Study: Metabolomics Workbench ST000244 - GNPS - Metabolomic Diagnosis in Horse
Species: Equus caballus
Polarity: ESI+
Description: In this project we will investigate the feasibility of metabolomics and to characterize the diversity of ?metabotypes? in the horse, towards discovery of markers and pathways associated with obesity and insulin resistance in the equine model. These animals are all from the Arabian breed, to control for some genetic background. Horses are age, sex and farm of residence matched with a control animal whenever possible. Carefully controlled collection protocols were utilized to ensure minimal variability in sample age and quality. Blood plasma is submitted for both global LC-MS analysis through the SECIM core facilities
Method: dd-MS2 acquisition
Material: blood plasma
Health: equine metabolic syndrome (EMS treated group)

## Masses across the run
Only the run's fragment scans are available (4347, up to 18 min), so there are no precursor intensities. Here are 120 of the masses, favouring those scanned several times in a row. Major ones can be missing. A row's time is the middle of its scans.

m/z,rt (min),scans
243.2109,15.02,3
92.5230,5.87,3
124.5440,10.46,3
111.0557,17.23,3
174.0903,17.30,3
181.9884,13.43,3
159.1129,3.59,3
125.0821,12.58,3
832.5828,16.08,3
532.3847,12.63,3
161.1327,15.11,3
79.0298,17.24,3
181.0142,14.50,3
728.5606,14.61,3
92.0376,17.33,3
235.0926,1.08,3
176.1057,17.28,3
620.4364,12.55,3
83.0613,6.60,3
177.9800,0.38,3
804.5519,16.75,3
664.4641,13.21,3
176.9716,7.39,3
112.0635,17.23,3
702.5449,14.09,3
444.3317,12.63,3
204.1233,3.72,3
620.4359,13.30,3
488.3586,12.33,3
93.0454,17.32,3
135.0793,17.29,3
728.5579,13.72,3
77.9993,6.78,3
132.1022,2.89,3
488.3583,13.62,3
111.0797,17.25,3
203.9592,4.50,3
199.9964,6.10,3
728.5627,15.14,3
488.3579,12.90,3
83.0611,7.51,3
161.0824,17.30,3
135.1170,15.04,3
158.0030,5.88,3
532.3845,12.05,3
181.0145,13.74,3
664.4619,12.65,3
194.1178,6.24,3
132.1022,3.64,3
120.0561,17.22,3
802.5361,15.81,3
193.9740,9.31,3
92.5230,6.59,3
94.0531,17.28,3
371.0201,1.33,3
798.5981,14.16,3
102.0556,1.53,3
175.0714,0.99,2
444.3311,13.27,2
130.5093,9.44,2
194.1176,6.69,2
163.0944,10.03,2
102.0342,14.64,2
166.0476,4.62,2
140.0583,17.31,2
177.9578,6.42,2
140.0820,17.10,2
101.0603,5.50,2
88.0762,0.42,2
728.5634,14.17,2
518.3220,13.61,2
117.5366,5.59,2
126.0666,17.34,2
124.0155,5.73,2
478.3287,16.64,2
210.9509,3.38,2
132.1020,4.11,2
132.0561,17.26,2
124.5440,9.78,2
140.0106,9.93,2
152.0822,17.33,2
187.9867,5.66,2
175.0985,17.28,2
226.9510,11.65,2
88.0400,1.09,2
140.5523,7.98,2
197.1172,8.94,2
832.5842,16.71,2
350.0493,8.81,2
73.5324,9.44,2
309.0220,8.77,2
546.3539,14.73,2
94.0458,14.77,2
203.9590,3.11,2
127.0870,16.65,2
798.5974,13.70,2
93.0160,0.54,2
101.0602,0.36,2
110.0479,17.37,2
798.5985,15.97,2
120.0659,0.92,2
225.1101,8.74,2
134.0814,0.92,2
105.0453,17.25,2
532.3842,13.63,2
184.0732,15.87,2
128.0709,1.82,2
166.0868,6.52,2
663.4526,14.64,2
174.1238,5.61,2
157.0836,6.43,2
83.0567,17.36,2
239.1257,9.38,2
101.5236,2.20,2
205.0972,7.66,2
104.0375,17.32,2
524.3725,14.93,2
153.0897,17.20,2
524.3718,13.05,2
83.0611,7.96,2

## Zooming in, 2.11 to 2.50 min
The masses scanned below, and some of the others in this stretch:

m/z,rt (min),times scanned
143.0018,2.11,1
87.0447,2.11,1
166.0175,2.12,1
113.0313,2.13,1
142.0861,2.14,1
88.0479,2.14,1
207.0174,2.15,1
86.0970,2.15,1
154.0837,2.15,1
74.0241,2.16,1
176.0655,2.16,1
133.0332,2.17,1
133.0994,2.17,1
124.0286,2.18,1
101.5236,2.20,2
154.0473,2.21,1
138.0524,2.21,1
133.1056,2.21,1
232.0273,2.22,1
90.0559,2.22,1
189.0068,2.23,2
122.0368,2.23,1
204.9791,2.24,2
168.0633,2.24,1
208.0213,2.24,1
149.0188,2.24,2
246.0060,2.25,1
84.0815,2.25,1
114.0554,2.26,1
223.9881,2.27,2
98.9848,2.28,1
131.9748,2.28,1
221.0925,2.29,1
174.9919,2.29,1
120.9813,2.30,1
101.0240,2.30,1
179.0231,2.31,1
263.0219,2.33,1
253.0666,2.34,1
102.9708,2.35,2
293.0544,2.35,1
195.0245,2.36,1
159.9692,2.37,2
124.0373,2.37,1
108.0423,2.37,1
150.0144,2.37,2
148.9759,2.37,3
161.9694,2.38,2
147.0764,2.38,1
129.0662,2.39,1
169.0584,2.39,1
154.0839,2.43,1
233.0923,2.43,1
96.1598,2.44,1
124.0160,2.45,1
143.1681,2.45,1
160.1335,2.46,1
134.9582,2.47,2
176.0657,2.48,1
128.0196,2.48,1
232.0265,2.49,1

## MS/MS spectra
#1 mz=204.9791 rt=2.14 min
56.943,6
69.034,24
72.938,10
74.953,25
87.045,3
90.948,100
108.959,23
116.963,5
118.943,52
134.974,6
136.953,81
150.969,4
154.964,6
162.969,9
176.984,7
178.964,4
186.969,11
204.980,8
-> Likely inorganic or metal-containing ion.

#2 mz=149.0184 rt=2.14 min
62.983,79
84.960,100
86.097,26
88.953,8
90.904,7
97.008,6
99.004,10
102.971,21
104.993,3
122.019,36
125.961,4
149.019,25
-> Likely inorganic or metal-containing ion.

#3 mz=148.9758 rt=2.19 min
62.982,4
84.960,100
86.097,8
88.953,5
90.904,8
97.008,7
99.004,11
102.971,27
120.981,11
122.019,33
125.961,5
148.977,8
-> Likely inorganic or metal-containing ion.

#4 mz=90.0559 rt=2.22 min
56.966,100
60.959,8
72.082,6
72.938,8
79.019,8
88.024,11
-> Tentative composition C3H8NO2+. Some main peaks are unassigned, so the spectrum may be mixed.

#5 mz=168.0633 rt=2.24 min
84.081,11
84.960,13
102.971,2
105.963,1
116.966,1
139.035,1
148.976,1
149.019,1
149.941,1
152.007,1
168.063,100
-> Likely inorganic or metal-containing ion. A better scan would help confirm this.

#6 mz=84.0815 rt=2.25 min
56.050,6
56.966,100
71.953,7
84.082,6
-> Tentative composition C5H10N+. A better scan would help confirm this. Some main peaks are unassigned, so the spectrum may be mixed.

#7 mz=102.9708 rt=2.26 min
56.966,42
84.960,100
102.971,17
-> Likely inorganic or metal-containing ion.

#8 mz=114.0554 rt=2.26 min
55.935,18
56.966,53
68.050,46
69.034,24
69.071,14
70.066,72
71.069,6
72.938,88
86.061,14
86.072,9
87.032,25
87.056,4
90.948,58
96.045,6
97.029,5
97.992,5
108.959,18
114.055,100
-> Tentative composition C5H8NO2+.

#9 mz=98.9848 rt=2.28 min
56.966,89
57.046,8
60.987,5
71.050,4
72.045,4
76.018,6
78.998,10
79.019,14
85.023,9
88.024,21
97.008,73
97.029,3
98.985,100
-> Not annotated.

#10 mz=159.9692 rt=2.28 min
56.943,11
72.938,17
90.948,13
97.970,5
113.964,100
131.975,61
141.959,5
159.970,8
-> Likely inorganic or metal-containing ion.

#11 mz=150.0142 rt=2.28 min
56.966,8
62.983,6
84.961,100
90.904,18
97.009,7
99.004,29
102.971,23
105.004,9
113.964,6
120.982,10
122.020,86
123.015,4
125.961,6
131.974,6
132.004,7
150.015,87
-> Likely inorganic or metal-containing ion.

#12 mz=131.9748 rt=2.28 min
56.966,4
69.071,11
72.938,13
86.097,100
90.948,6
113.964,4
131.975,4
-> Not annotated.

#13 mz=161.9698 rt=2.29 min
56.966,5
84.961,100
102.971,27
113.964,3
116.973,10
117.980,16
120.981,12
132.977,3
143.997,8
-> Likely inorganic or metal-containing ion.

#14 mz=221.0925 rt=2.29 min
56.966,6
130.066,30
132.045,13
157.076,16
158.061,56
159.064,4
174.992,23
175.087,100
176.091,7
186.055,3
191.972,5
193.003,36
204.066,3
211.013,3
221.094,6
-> C11H13N2O3+; most likely C11H12N2O3 as [M+H]+. No structure assigned.
Ranked candidates for C11H12N2O3 [M+H]+:
  Oxindolylalanine, NC(CC1C(=O)Nc2ccccc21)C(=O)O (36%)
  O=C(O)C1CC2c3ccccc3NOC2N1 (4%)
  2-(3-amino-2-oxo-3,4-dihydro-1H-quinolin-4-yl)acetic acid, NC1C(=O)Nc2ccccc2C1CC(=O)O (4%)
  O=C(O)C1CC2(O)c3ccccc3NC2N1 (3%)
  other (53%)
Peak formulas, by exact mass:
  130.066: C9H8N+ (loss of C2H5NO3)
  132.045: C8H6NO+ (loss of C3H7NO2)
  157.076: C10H9N2+ (loss of CH2O2 + H2O)
  158.061: C10H8NO+ (loss of CH5NO2)
  175.087: C10H11N2O+ (loss of CH2O2)
  221.094: C11H13N2O3+ (precursor)

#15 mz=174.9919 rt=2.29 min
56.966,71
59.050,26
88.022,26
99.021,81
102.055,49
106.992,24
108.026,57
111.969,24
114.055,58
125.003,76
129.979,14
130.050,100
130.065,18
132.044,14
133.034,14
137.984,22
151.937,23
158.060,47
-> Unknown.

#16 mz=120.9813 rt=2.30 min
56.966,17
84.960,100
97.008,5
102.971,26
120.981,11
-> Likely inorganic or metal-containing ion.

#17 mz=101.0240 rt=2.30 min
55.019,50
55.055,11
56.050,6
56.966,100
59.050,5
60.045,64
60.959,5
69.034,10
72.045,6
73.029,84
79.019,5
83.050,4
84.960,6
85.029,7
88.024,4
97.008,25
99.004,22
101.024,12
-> Ion formula C4H5O3+; adduct and structure open. Some main peaks are unassigned, so the spectrum may be mixed.

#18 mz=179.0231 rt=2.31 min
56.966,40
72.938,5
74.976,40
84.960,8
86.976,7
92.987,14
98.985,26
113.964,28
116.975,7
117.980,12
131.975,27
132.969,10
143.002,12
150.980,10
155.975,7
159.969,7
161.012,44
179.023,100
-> Precursor loses H2O to 161.012, 2 H2O to 143.002.

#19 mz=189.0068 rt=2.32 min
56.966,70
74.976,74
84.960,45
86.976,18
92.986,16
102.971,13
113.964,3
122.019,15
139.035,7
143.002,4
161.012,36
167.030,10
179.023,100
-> Likely inorganic or metal-containing ion.

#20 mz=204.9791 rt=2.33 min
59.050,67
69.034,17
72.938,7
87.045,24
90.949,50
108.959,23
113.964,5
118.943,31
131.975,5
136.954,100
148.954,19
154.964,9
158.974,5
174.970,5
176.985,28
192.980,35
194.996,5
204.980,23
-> Likely inorganic or metal-containing ion.

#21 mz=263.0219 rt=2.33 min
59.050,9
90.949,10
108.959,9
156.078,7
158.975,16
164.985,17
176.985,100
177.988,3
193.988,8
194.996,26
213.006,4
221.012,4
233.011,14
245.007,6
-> Reads as iron adduct ion (FeC9H14NO3Na+).

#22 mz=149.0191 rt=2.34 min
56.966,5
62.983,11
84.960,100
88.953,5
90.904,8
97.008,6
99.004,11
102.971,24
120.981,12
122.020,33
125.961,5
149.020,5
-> Likely inorganic or metal-containing ion.

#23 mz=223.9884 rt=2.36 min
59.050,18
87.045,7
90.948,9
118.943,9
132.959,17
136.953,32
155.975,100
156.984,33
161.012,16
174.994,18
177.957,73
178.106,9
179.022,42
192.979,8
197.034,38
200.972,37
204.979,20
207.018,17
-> Reads as iron adduct ion (FeC4H11N3O2Cl+).

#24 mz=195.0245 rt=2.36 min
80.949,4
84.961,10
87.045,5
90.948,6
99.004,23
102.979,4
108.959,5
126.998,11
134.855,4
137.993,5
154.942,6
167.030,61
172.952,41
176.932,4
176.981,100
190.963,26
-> Precursor loses CO to 167.030.

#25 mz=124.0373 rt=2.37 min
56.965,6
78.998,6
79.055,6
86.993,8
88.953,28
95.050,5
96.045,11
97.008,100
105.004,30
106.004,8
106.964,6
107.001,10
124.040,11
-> Tentative composition C6H6NO2+. Some main peaks are unassigned, so the spectrum may be mixed.

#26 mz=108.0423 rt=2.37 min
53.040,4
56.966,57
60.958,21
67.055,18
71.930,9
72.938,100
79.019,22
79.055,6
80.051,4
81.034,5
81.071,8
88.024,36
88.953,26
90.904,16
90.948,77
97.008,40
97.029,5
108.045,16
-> Not annotated.

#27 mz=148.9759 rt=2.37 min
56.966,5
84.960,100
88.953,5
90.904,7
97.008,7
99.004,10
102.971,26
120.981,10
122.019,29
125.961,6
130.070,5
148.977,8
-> Likely inorganic or metal-containing ion.

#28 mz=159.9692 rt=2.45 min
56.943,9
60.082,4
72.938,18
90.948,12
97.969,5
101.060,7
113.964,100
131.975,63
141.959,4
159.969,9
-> Likely inorganic or metal-containing ion.

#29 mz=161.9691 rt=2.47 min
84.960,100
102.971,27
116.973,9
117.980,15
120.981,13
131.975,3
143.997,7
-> Likely inorganic or metal-containing ion.

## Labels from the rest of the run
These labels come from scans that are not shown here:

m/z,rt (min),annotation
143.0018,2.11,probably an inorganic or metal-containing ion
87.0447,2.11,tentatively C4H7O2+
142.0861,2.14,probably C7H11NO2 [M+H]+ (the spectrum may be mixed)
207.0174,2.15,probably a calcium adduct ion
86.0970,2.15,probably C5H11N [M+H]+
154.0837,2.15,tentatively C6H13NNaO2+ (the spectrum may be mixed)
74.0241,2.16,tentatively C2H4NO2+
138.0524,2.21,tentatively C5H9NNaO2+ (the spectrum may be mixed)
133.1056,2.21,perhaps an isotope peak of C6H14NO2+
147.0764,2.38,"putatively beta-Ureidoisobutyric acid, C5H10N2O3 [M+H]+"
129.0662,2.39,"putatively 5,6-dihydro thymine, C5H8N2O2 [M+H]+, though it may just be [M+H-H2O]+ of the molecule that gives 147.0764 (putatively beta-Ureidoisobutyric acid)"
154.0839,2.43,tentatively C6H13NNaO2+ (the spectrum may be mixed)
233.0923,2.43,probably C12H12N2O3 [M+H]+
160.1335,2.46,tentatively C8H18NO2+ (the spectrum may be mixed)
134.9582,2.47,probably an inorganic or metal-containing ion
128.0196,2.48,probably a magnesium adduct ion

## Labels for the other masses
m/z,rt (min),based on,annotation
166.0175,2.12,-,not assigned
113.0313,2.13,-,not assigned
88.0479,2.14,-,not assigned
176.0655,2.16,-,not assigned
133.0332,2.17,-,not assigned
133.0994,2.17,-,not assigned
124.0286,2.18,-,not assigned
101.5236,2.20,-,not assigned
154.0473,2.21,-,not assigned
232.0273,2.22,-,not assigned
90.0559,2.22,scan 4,tentatively C3H8NO2+ (the spectrum may be mixed)
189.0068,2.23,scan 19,probably an inorganic or metal-containing ion
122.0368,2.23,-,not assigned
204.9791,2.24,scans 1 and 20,probably an inorganic or metal-containing ion
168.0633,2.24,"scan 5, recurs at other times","probably an inorganic or metal-containing ion (perhaps background, or a peak's tail)"
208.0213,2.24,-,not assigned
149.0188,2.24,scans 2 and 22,probably an inorganic or metal-containing ion
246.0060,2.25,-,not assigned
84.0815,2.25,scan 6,tentatively C5H10N+ (the spectrum may be mixed)
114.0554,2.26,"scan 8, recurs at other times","tentatively C5H8NO2+ (perhaps background, or a peak's tail)"
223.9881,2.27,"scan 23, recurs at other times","probably an iron adduct ion (perhaps background, or a peak's tail)"
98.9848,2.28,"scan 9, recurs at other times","not assigned (perhaps background, or a peak's tail)"
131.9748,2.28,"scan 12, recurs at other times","not assigned (perhaps background, or a peak's tail)"
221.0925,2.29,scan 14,probably C11H12N2O3 [M+H]+
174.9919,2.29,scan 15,not assigned
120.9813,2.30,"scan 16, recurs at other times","probably an inorganic or metal-containing ion (perhaps background, or a peak's tail)"
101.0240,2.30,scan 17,probably C4H5O3+ (the spectrum may be mixed)
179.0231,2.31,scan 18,not assigned
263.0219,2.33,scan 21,probably an iron adduct ion
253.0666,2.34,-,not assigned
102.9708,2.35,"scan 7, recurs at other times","probably an inorganic or metal-containing ion (perhaps background, or a peak's tail)"
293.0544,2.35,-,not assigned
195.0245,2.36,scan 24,not assigned
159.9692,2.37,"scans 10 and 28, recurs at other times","probably an inorganic or metal-containing ion (perhaps background, or a peak's tail)"
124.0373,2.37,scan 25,tentatively C6H6NO2+ (the spectrum may be mixed)
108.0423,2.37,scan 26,not assigned
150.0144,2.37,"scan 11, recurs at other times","probably an inorganic or metal-containing ion (perhaps background, or a peak's tail)"
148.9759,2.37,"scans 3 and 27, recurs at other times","probably an inorganic or metal-containing ion (perhaps background, or a peak's tail)"
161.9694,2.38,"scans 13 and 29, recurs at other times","probably an inorganic or metal-containing ion (perhaps background, or a peak's tail)"
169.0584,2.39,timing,probably [M+Na]+ of the molecule that gives 147.0764 (putatively beta-Ureidoisobutyric acid)
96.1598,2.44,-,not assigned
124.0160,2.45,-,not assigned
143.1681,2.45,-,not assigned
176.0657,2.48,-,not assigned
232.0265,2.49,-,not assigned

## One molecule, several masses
- At 2.38 min, 2 masses probably come from one molecule, putatively beta-Ureidoisobutyric acid (C5H10N2O3): 147.0764 [M+H]+ and 169.0584 [M+Na]+.